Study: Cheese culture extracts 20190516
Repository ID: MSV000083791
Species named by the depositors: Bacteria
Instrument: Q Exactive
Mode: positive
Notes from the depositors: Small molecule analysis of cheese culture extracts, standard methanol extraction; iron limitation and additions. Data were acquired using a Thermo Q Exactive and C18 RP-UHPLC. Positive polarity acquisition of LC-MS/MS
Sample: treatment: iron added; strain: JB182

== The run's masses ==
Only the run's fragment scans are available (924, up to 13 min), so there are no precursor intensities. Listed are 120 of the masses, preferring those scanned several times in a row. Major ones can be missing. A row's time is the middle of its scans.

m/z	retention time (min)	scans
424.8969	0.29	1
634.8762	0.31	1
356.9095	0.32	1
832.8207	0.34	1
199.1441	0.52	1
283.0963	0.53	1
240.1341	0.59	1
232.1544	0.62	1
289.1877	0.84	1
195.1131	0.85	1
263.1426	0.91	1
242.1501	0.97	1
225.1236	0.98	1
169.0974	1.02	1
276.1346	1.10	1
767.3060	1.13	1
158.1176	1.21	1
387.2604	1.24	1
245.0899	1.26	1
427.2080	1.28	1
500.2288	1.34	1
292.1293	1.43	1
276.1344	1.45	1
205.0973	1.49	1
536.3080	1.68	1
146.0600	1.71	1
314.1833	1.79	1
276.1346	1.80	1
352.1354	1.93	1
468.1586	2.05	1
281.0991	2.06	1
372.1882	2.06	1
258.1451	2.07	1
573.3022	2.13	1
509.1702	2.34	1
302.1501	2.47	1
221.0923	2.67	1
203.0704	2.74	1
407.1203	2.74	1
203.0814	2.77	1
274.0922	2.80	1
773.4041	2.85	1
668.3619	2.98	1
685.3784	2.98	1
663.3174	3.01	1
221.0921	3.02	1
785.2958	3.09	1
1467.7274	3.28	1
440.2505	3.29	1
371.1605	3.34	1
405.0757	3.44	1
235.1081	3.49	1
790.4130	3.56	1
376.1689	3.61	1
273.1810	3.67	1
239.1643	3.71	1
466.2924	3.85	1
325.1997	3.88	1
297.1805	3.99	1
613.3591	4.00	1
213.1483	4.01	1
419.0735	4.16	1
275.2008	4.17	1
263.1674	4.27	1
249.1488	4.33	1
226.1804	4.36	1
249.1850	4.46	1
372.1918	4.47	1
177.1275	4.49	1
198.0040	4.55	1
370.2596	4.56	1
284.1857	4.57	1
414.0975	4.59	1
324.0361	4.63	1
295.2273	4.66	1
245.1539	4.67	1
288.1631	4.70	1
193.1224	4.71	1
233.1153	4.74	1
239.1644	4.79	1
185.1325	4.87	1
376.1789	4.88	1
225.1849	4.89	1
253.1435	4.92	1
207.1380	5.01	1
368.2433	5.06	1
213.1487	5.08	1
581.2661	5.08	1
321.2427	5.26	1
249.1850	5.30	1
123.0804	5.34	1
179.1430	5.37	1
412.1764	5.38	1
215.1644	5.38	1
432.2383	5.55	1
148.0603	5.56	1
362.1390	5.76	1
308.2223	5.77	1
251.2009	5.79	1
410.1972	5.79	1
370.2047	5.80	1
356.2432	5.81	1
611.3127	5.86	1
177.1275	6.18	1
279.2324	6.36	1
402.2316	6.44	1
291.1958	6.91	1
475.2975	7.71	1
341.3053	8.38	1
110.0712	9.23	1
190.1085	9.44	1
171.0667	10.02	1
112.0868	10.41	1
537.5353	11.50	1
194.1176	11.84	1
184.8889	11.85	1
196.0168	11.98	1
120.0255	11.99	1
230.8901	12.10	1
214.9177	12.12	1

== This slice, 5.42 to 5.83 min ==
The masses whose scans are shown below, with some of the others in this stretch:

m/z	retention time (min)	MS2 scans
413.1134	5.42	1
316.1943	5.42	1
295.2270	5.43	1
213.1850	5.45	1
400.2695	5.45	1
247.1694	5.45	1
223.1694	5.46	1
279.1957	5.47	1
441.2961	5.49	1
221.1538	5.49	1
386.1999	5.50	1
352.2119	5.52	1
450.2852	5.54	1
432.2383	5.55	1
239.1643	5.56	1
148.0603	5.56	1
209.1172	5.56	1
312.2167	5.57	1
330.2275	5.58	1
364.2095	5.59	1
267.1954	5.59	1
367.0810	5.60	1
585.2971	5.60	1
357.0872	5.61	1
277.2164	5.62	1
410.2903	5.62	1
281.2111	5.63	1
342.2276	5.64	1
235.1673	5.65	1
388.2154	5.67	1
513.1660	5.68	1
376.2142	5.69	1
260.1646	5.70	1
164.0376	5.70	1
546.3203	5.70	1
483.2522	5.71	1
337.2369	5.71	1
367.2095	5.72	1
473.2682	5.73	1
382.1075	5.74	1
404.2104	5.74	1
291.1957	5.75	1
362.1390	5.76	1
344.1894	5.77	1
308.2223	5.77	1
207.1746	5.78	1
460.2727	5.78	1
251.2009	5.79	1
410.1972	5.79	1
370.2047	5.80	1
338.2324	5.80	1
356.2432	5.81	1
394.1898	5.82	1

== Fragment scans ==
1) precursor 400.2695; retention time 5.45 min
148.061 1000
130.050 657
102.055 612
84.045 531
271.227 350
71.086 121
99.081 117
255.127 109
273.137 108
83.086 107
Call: Ion C21H38NO6+, likely [M+H]+ of C21H37NO6; structure open.
Fragment ions:
  m/z 271.227 C16H31O3+ (loss of C5H7NO3)
  m/z 148.061 C5H10NO4+
  m/z 130.050 C5H8NO3+
  m/z 102.055 C4H8NO2+
  m/z 99.081 C6H11O+
  m/z 84.045 C4H6NO+
  m/z 83.086 C6H11+
  m/z 71.086 C5H11+
Candidates for C21H37NO6 [M+H]+, with the chance of each:
  0.16 2-(2-oxohexadecanoylamino)pentanedioic acid, CCCCCCCCCCCCCCC(=O)C(=O)NC(CCC(=O)O)C(=O)O
  0.10 CCCCCC(=O)CCCCCCCCCC(=O)NC(CCC(=O)O)C(=O)O (in silico)
  0.74 not listed

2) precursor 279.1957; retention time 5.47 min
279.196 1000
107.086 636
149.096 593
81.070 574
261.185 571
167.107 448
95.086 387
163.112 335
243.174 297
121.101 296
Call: Neutral losses: H2O to 261.185, 2 H2O to 243.174. By mass alone: 163.112 C11H15O+, 149.096 C10H13O+, 121.101 C9H13+, 107.086 C8H11+, 95.086 C7H11+, 81.070 C6H9+.

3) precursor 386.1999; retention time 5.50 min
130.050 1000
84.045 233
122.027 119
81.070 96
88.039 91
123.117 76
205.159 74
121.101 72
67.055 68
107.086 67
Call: Ion C19H32NO5S+, likely [M+H]+ of C19H31NO5S; structure open. Class: Carboxylic acids and derivatives.
Fragment ions:
  m/z 205.159 C14H21O+ (loss of C5H11NO4S)
  m/z 130.050 C5H8NO3+
  m/z 123.117 C9H15+
  m/z 122.027 C3H8NO2S+
  m/z 121.101 C9H13+
  m/z 107.086 C8H11+
  m/z 88.039 C3H6NO2+
  m/z 84.045 C4H6NO+
  m/z 81.070 C6H9+
  m/z 67.055 C5H7+

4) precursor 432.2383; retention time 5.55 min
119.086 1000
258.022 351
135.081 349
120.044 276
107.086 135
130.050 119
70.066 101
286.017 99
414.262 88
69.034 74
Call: Ion formula probably C24H34NO6+. This scan alone may not settle the call.
Fragment ions:
  m/z 135.081 C9H11O+
  m/z 130.050 C5H8NO3+
  m/z 120.044 C7H6NO+
  m/z 119.086 C9H11+
  m/z 107.086 C8H11+
  m/z 70.066 C4H8N+
  m/z 69.034 C4H5O+

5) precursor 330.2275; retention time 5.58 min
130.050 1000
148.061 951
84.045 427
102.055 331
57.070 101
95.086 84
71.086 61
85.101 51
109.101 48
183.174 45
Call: glutamate dodecanoic acid, C17H31NO5, [M+H]+, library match (level 2). SMILES CCCCCCCCCCCC(=O)NC(CCC(=O)O)C(=O)O Chain isomers are possible.
Fragment ions:
  m/z 183.174 C12H23O+ (loss of C5H9NO4)
  m/z 148.061 C5H10NO4+ (loss of C12H22O)
  m/z 130.050 C5H8NO3+
  m/z 109.101 C8H13+
  m/z 102.055 C4H8NO2+
  m/z 95.086 C7H11+
  m/z 85.101 C6H13+
  m/z 84.045 C4H6NO+
  m/z 71.086 C5H11+
  m/z 57.070 C4H9+

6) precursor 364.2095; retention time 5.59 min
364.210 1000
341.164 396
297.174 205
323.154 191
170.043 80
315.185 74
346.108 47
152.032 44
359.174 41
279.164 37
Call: The ion is C18H31NNaO5+. Another ion of the same compound would help confirm this.

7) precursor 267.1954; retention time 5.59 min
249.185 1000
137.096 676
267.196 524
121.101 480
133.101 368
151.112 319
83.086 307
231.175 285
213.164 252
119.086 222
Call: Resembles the [M+H-2H2O]+ spectrum of FA 18:2;O3 (m/z 293.2111); the precursor differs by -C2H2. That gives C16H27O3+. The scaffold is a hypothesis.
Fragment ions:
  m/z 267.196 C16H27O3+ precursor
  m/z 249.185 C16H25O2+ (loss of H2O)
  m/z 231.175 C16H23O+ (loss of 2 H2O)
  m/z 213.164 C16H21+ (loss of 3 H2O)
  m/z 151.112 C10H15O+ (loss of C6H12O2)
  m/z 137.096 C9H13O+ (loss of C7H14O2)
  m/z 133.101 C10H13+ (loss of C6H14O3)
  m/z 121.101 C9H13+ (loss of C7H14O3)
  m/z 119.086 C9H11+ (loss of C7H16O3)
  m/z 83.086 C6H11+ (loss of C10H16O3)

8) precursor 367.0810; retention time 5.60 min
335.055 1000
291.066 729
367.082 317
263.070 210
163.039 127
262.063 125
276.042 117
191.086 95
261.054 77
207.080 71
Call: Ion C20H15O7+, likely [M+H]+ of C20H14O7; structure open.
Fragment ions:
  m/z 367.082 C20H15O7+ precursor
  m/z 335.055 C19H11O6+ (loss of CH4O)
  m/z 291.066 C18H11O4+ (loss of C2H4O3)
  m/z 263.070 C17H11O3+ (loss of C3H4O4)
  m/z 262.063 C17H10O3+•
  m/z 261.054 C17H9O3+ (loss of C3H6O4)
  m/z 207.080 C15H11O+ (loss of C5H4O6)
  m/z 191.086 C15H11+ (loss of C5H4O7)
  m/z 163.039 C9H7O3+

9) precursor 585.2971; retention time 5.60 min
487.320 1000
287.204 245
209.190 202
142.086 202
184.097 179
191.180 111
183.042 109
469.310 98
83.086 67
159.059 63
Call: Ion C25H50N2O9PS+, likely [M+H]+ of C25H49N2O9PS; structure open.
Fragment ions:
  m/z 487.320 C25H47N2O5S+ (loss of H3PO4)
  m/z 287.204 C16H31O2S+
  m/z 209.190 C14H25O+
  m/z 191.180 C14H23+
  m/z 184.097 C9H14NO3+
  m/z 183.042 C5H12O5P+
  m/z 159.059 C6H11N2OS+
  m/z 142.086 C7H12NO2+
  m/z 83.086 C6H11+
Candidates for C25H49N2O9PS [M+H]+, with the chance of each:
  0.15 CCCCCCCCCCCC(O)CC(=O)SCCNC(=O)CCNC(=O)C(O)C(C)(C)COP(=O)(O)O
  0.11 CC(C)(COP(=O)(O)O)C(O)C(=O)NCCC(=O)NCCSC(=O)CCCCCCCCCCCCCO (in silico)
  0.74 not listed

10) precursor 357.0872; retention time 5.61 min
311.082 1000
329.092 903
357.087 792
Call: The ion is C21H13N2O4+.
Fragment ions:
  m/z 357.087 C21H13N2O4+ precursor
  m/z 329.092 C20H13N2O3+ (loss of CO)
  m/z 311.082 C20H11N2O2+ (loss of CH2O2)

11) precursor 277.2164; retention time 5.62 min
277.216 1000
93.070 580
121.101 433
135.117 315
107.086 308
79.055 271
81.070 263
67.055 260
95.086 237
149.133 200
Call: The ion is C18H29O2+.
Fragment ions:
  m/z 277.216 C18H29O2+ precursor
  m/z 149.133 C11H17+ (loss of C7H12O2)
  m/z 135.117 C10H15+ (loss of C8H14O2)
  m/z 121.101 C9H13+ (loss of C9H16O2)
  m/z 107.086 C8H11+ (loss of C10H18O2)
  m/z 95.086 C7H11+ (loss of C11H18O2)
  m/z 93.070 C7H9+ (loss of C11H20O2)
  m/z 81.070 C6H9+ (loss of C12H20O2)
  m/z 79.055 C6H7+ (loss of C12H22O2)
  m/z 67.055 C5H7+

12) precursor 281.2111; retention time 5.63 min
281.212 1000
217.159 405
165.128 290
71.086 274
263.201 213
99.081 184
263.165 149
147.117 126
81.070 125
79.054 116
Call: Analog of FA 18:3;O; mass difference -14.0157, -CH2. Ion C17H29O3+, neutral C17H28O3. The scaffold is a hypothesis.
Fragment ions:
  m/z 281.212 C17H29O3+ precursor
  m/z 263.201 C17H27O2+ (loss of H2O)
  m/z 165.128 C11H17O+ (loss of C6H12O2)
  m/z 147.117 C11H15+ (loss of C6H14O3)
  m/z 99.081 C6H11O+ (loss of C11H18O2)
  m/z 81.070 C6H9+
  m/z 79.054 C6H7+
  m/z 71.086 C5H11+

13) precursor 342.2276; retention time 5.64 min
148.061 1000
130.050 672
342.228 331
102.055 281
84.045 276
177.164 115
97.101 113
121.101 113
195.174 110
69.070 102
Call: The ion is C18H32NO5+.
Fragment ions:
  m/z 342.228 C18H32NO5+ precursor
  m/z 195.174 C13H23O+ (loss of C5H9NO4)
  m/z 177.164 C13H21+ (loss of C5H11NO5)
  m/z 148.061 C5H10NO4+ (loss of C13H22O)
  m/z 130.050 C5H8NO3+
  m/z 121.101 C9H13+
  m/z 102.055 C4H8NO2+
  m/z 97.101 C7H13+
  m/z 84.045 C4H6NO+
  m/z 69.070 C5H9+

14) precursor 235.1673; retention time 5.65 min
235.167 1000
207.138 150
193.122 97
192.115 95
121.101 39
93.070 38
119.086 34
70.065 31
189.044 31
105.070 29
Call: By mass alone: 105.070 C8H9+, 70.065 C4H8N+. Often a marker: 70.065 (proline immonium); isomers are possible.

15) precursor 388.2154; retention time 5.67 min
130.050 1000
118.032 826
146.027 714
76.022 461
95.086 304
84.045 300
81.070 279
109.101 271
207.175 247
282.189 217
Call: Ion C19H34NO5S+, likely [M+H]+ of C19H33NO5S; structure open.
Fragment ions:
  m/z 282.189 C16H28NOS+ (loss of C3H6O4)
  m/z 207.175 C14H23O+ (loss of C5H11NO4S)
  m/z 146.027 C5H8NO2S+
  m/z 130.050 C5H8NO3+
  m/z 118.032 C4H8NOS+
  m/z 109.101 C8H13+
  m/z 95.086 C7H11+
  m/z 84.045 C4H6NO+
  m/z 81.070 C6H9+
  m/z 76.022 C2H6NS+
Candidates for C19H33NO5S [M+H]+, with the chance of each:
  0.09 CCCCCCCCCC=CC(CC(=O)O)SCC(NC(C)=O)C(=O)O (in silico)
  0.03 CCCCCCCCCC1CC(SCC(NC(C)=O)C(=O)O)CC(=O)O1 (in silico)
  0.88 not listed

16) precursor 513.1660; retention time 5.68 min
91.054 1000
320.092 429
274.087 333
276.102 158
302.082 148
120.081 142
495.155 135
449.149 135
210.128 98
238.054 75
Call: Ion C29H25N2O7+, likely [M+H]+ of C29H24N2O7; structure open.
Fragment ions:
  m/z 495.155 C29H23N2O6+ (loss of H2O)
  m/z 449.149 C28H21N2O4+ (loss of CH2O2 + H2O)
  m/z 320.092 C19H14NO4+ (loss of C10H11NO3)
  m/z 302.082 C19H12NO3+
  m/z 276.102 C18H14NO2+
  m/z 274.087 C18H12NO2+
  m/z 210.128 C15H16N+
  m/z 120.081 C8H10N+
  m/z 91.054 C7H7+

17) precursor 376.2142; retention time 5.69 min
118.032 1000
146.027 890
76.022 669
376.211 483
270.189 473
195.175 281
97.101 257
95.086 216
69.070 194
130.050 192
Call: Ranked ion formulas (unconfirmed): C18H34NO5S+, score 0.59. Top candidate: [M+H]+ of C18H33NO5S. If C18H34NO5S+: assigned ions: 270.189 C15H28NOS+, 195.175 C13H23O+, 146.027 C5H8NO2S+, 130.050 C5H8NO3+, 118.032 C4H8NOS+, 97.101 C7H13+, 95.086 C7H11+, 76.022 C2H6NS+, 69.070 C5H9+. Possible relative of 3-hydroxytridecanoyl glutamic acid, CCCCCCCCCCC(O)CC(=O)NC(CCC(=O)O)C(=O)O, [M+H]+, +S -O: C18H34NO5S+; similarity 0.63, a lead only.

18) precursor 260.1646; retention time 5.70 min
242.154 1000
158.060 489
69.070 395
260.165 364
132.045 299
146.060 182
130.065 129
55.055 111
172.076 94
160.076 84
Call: Ion C16H22NO2+, likely [M+H]+ of C16H21NO2; structure open.
Fragment ions:
  m/z 260.165 C16H22NO2+ precursor
  m/z 242.154 C16H20NO+ (loss of H2O)
  m/z 172.076 C11H10NO+ (loss of C5H12O)
  m/z 160.076 C10H10NO+ (loss of C6H12O)
  m/z 158.060 C10H8NO+ (loss of C6H14O)
  m/z 146.060 C9H8NO+ (loss of C7H14O)
  m/z 132.045 C8H6NO+ (loss of C8H16O)
  m/z 130.065 C9H8N+ (loss of C7H14O2)
  m/z 69.070 C5H9+ (loss of C11H13NO2)
  m/z 55.055 C4H7+
Candidates for C16H21NO2 [M+H]+, with the chance of each:
  0.08 3-(3,5-dimethylcyclohexyl)-3-hydroxy-1H-indol-2-one, CC1CC(C)CC(C2(O)C(=O)Nc3ccccc32)C1
  0.05 3-(3-ethylcyclohexyl)-3-hydroxy-1H-indol-2-one, CCC1CCCC(C2(O)C(=O)Nc3ccccc32)C1
  0.03 3-(2-ethylcyclohexyl)-3-hydroxy-1H-indol-2-one, CCC1CCCCC1C1(O)C(=O)Nc2ccccc21
  0.84 not listed

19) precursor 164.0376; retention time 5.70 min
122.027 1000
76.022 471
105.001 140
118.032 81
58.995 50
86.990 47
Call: Neutral formula C5H9NO3S ([M+H]+); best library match N-acetyl-l-cysteine, SMILES CC(O)=NC(CS)C(=O)O.
Fragment ions:
  m/z 122.027 C3H8NO2S+ (loss of C2H2O)
  m/z 118.032 C4H8NOS+ (loss of CH2O2)
  m/z 105.001 C3H5O2S+ (loss of C2H5NO)
  m/z 86.990 C3H3OS+ (loss of C2H7NO2)
  m/z 76.022 C2H6NS+ (loss of C3H4O3)
  m/z 58.995 C2H3S+ (loss of C3H7NO3)

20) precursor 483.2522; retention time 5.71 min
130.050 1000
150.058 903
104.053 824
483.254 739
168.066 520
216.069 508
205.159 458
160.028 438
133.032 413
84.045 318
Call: Ion C24H39N2O6S+, likely [M+H]+ of C24H38N2O6S; structure open.
Fragment ions:
  m/z 483.254 C24H39N2O6S+ precursor
  m/z 216.069 C9H14NO3S+
  m/z 205.159 C14H21O+
  m/z 168.066 C8H10NO3+
  m/z 150.058 C5H12NO2S+
  m/z 133.032 C5H9O2S+
  m/z 130.050 C5H8NO3+
  m/z 104.053 C4H10NS+
  m/z 84.045 C4H6NO+
Candidates for C24H38N2O6S [M+H]+, with the chance of each:
  0.12 CCCCCCCC=CC=CC=CC(=O)NC(CCC(=O)NC(CCSC)C(=O)O)C(=O)O (in silico)
  0.04 CCCCCCCC=CC=CC=CC(=O)NC(CCC(=O)O)C(=O)NC(CCSC)C(=O)O (in silico)
  0.84 not listed

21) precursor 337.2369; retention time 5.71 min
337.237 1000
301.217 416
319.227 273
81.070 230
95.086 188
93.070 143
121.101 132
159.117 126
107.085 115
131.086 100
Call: The ion is C20H33O4+.
Fragment ions:
  m/z 337.237 C20H33O4+ precursor
  m/z 319.227 C20H31O3+ (loss of H2O)
  m/z 301.217 C20H29O2+ (loss of 2 H2O)
  m/z 159.117 C12H15+ (loss of C8H18O4)
  m/z 131.086 C10H11+
  m/z 121.101 C9H13+
  m/z 107.085 C8H11+
  m/z 95.086 C7H11+
  m/z 93.070 C7H9+
  m/z 81.070 C6H9+

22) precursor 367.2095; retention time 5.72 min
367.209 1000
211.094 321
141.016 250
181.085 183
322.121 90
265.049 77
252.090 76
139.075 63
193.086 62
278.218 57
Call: Ion formula probably C18H32NaO6+.
Fragment ions:
  m/z 367.209 C18H32NaO6+ precursor
  m/z 211.094 C9H16NaO4+ (loss of C9H16O2)
  m/z 193.086 C11H13O3+
  m/z 181.085 C10H13O3+
  m/z 141.016 C4H6NaO4+
  m/z 139.075 C8H11O2+

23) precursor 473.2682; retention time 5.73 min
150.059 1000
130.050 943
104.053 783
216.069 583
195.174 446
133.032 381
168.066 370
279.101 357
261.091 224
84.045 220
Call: The ion is C23H41N2O6S+. Class: Carboxylic acids and derivatives.
Fragment ions:
  m/z 279.101 C10H19N2O5S+ (loss of C13H22O)
  m/z 261.091 C10H17N2O4S+
  m/z 216.069 C9H14NO3S+
  m/z 195.174 C13H23O+
  m/z 168.066 C8H10NO3+
  m/z 150.059 C5H12NO2S+
  m/z 133.032 C5H9O2S+
  m/z 130.050 C5H8NO3+
  m/z 104.053 C4H10NS+
  m/z 84.045 C4H6NO+

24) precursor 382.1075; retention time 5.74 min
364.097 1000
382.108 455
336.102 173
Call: Ion formula probably C24H16NO4+.
Fragment ions:
  m/z 382.108 C24H16NO4+ precursor
  m/z 364.097 C24H14NO3+ (loss of H2O)
  m/z 336.102 C23H14NO2+ (loss of CH2O2)

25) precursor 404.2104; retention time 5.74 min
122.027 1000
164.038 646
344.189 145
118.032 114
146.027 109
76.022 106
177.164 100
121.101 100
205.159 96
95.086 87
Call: Ion C19H34NO6S+, likely [M+H]+ of C19H33NO6S; structure open.
Fragment ions:
  m/z 344.189 C17H30NO4S+ (loss of C2H4O2)
  m/z 205.159 C14H21O+ (loss of C5H13NO5S)
  m/z 177.164 C13H21+
  m/z 164.038 C5H10NO3S+
  m/z 146.027 C5H8NO2S+
  m/z 122.027 C3H8NO2S+
  m/z 121.101 C9H13+
  m/z 118.032 C4H8NOS+
  m/z 95.086 C7H11+
  m/z 76.022 C2H6NS+

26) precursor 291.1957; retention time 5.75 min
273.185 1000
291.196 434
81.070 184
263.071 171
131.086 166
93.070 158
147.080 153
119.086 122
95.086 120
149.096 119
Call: Level 3: related to the [M+H-H2O]+ ion of Prostaglandin A1, CCCCCC(O)C=CC1C=CC(=O)C1CCCCCCC(=O)O, with -C2H4 (-28.0313 Da). Ion formula C18H27O3+. The scaffold is a hypothesis.
Fragment ions:
  m/z 291.196 C18H27O3+ precursor
  m/z 273.185 C18H25O2+ (loss of H2O)
  m/z 147.080 C10H11O+ (loss of C8H16O2)
  m/z 131.086 C10H11+ (loss of C8H16O3)
  m/z 119.086 C9H11+ (loss of C9H16O3)
  m/z 95.086 C7H11+ (loss of C11H16O3)
  m/z 93.070 C7H9+ (loss of C11H18O3)
  m/z 81.070 C6H9+

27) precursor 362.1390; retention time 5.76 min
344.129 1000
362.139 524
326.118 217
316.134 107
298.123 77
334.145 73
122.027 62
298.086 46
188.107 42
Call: Ion C22H20NO4+, likely [M+H]+ of C22H19NO4; structure open.
Fragment ions:
  m/z 362.139 C22H20NO4+ precursor
  m/z 344.129 C22H18NO3+ (loss of H2O)
  m/z 334.145 C21H20NO3+ (loss of CO)
  m/z 326.118 C22H16NO2+ (loss of 2 H2O)
  m/z 316.134 C21H18NO2+ (loss of CH2O2)
  m/z 298.123 C21H16NO+ (loss of CH2O2 + H2O)
  m/z 298.086 C20H12NO2+
  m/z 188.107 C12H14NO+ (loss of C10H6O3)

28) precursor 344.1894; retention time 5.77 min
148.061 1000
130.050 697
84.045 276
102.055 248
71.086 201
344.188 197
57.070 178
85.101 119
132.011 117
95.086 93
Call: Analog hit: 3-hydroxylauroyl glutamic acid | CCCCCCCCCC(O)CC(=O)NC(CCC(=O)O)C(=O)O | [M+H-H2O]+ | delta +15.9772 | +S -O. Ion formula C17H30NO4S+. Treat the relationship as a lead only.
Fragment ions:
  m/z 344.188 C17H30NO4S+ precursor
  m/z 148.061 C5H10NO4+ (loss of C12H20S)
  m/z 130.050 C5H8NO3+
  m/z 102.055 C4H8NO2+
  m/z 95.086 C7H11+
  m/z 84.045 C4H6NO+
  m/z 71.086 C5H11+
  m/z 57.070 C4H9+

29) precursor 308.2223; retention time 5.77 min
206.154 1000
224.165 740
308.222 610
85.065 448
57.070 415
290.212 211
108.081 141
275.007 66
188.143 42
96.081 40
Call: Ion C18H30NO3+, likely [M+H]+ of C18H29NO3; structure open.
Fragment ions:
  m/z 308.222 C18H30NO3+ precursor
  m/z 290.212 C18H28NO2+ (loss of H2O)
  m/z 224.165 C13H22NO2+ (loss of C5H8O)
  m/z 206.154 C13H20NO+ (loss of C5H10O2)
  m/z 188.143 C13H18N+ (loss of C5H12O3)
  m/z 108.081 C7H10N+
  m/z 96.081 C6H10N+
  m/z 85.065 C5H9O+
  m/z 57.070 C4H9+

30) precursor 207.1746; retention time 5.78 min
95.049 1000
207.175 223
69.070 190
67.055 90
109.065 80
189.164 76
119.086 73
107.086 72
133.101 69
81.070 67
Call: The ion is C14H23O+.
Fragment ions:
  m/z 207.175 C14H23O+ precursor
  m/z 189.164 C14H21+ (loss of H2O)
  m/z 133.101 C10H13+ (loss of C4H10O)
  m/z 119.086 C9H11+ (loss of C5H12O)
  m/z 109.065 C7H9O+ (loss of C7H14)
  m/z 107.086 C8H11+ (loss of C6H12O)
  m/z 95.049 C6H7O+ (loss of C8H16)
  m/z 81.070 C6H9+ (loss of C8H14O)
  m/z 69.070 C5H9+ (loss of C9H14O)
  m/z 67.055 C5H7+ (loss of C9H16O)

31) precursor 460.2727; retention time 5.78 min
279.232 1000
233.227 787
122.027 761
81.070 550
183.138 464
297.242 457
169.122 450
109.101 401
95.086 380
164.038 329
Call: Ion C23H42NO6S+, likely [M+H]+ of C23H41NO6S; structure open.
Fragment ions:
  m/z 297.242 C18H33O3+ (loss of C5H9NO3S)
  m/z 279.232 C18H31O2+ (loss of C5H11NO4S)
  m/z 233.227 C17H29+
  m/z 183.138 C11H19O2+
  m/z 169.122 C10H17O2+
  m/z 164.038 C5H10NO3S+
  m/z 122.027 C3H8NO2S+
  m/z 109.101 C8H13+
  m/z 95.086 C7H11+
  m/z 81.070 C6H9+

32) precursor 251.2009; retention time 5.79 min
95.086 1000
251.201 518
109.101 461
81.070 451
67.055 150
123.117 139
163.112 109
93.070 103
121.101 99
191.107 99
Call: The ion is C16H27O2+.
Fragment ions:
  m/z 251.201 C16H27O2+ precursor
  m/z 163.112 C11H15O+ (loss of C5H12O)
  m/z 123.117 C9H15+ (loss of C7H12O2)
  m/z 121.101 C9H13+ (loss of C7H14O2)
  m/z 109.101 C8H13+ (loss of C8H14O2)
  m/z 95.086 C7H11+ (loss of C9H16O2)
  m/z 93.070 C7H9+ (loss of C9H18O2)
  m/z 81.070 C6H9+ (loss of C10H18O2)
  m/z 67.055 C5H7+ (loss of C11H20O2)

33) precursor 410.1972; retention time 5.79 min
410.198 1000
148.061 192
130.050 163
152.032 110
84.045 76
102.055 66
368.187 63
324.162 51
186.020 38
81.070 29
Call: Ion C19H33NNaO5S+, likely [M+Na]+ of C19H33NO5S; structure open. Another ion of the same compound would help confirm this.
Fragment ions:
  m/z 410.198 C19H33NNaO5S+ precursor
  m/z 368.187 C17H31NNaO4S+ (loss of C2H2O)
  m/z 324.162 C17H26NO3S+
  m/z 152.032 C5H7NNaO3+
  m/z 148.061 C5H10NO4+
  m/z 130.050 C5H8NO3+
  m/z 102.055 C4H8NO2+
  m/z 84.045 C4H6NO+
  m/z 81.070 C6H9+

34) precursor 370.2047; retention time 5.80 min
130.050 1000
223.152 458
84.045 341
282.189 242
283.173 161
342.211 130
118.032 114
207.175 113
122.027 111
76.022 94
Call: Ion formula probably C19H32NO4S+.
Fragment ions:
  m/z 342.211 C18H32NO3S+ (loss of CO)
  m/z 283.173 C16H27O2S+ (loss of C3H5NO2)
  m/z 282.189 C16H28NOS+ (loss of C3H4O3)
  m/z 223.152 C14H23S+ (loss of C5H9NO4)
  m/z 207.175 C14H23O+ (loss of C5H9NO3S)
  m/z 130.050 C5H8NO3+
  m/z 122.027 C3H8NO2S+
  m/z 118.032 C4H8NOS+
  m/z 84.045 C4H6NO+
  m/z 76.022 C2H6NS+

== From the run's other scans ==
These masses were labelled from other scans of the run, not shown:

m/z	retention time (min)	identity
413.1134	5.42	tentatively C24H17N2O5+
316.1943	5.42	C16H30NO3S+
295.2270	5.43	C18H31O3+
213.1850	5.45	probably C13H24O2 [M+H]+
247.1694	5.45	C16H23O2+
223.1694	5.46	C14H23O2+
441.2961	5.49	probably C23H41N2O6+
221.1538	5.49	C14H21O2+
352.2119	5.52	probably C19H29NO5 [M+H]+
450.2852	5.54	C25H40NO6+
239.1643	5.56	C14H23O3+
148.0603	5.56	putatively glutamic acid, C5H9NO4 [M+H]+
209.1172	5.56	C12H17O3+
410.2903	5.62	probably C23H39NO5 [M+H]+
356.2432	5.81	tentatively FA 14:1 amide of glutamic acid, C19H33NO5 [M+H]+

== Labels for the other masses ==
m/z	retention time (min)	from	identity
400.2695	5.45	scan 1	probably C21H37NO6 [M+H]+
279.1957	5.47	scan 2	unassigned
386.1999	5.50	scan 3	probably C19H31NO5S [M+H]+
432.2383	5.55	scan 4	tentatively C24H34NO6+
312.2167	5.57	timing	probably [M+H-H2O]+ of the molecule that gives 330.2275 (putatively glutamate dodecanoic acid or an isomer)
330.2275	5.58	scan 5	putatively glutamate dodecanoic acid or an isomer, C17H31NO5 [M+H]+
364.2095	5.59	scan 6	probably C18H31NNaO5+
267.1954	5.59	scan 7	C16H27O3+
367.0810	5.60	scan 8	probably C20H14O7 [M+H]+
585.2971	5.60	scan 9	probably C25H49N2O9PS [M+H]+
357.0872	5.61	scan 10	C21H13N2O4+
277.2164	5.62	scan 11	C18H29O2+
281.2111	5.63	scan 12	C17H29O3+
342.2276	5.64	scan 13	C18H32NO5+
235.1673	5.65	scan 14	unassigned
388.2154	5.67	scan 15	probably C19H33NO5S [M+H]+
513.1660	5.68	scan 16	probably C29H24N2O7 [M+H]+
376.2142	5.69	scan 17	unassigned
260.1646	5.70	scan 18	probably C16H21NO2 [M+H]+
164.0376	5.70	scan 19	putatively N-acetyl-l-cysteine, C5H9NO3S [M+H]+
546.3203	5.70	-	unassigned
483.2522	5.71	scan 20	probably C24H38N2O6S [M+H]+
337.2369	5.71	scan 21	C20H33O4+
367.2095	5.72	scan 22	tentatively C18H32NaO6+
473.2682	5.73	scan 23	C23H41N2O6S+
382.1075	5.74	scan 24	tentatively C24H16NO4+
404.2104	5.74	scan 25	probably C19H33NO6S [M+H]+
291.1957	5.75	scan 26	C18H27O3+
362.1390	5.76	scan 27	probably C22H19NO4 [M+H]+
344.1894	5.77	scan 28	C17H30NO4S+
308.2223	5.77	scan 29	probably C18H29NO3 [M+H]+
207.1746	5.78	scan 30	C14H23O+
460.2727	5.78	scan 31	probably C23H41NO6S [M+H]+
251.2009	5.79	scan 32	C16H27O2+
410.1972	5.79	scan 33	probably C19H33NO5S [M+Na]+
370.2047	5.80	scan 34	tentatively C19H32NO4S+
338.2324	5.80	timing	probably [M+H-H2O]+ of the molecule that gives 356.2432 (tentatively FA 14:1 amide of glutamic acid)
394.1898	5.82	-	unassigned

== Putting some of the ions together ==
- At 5.58 min, 2 masses probably come from one molecule, putatively glutamate dodecanoic acid or an isomer (C17H31NO5): 330.2275 [M+H]+ and 312.2167 [M+H-H2O]+.
- At 5.81 min, 2 masses probably come from one molecule, tentatively FA 14:1 amide of glutamic acid (C19H33NO5): 356.2432 [M+H]+ and 338.2324 [M+H-H2O]+.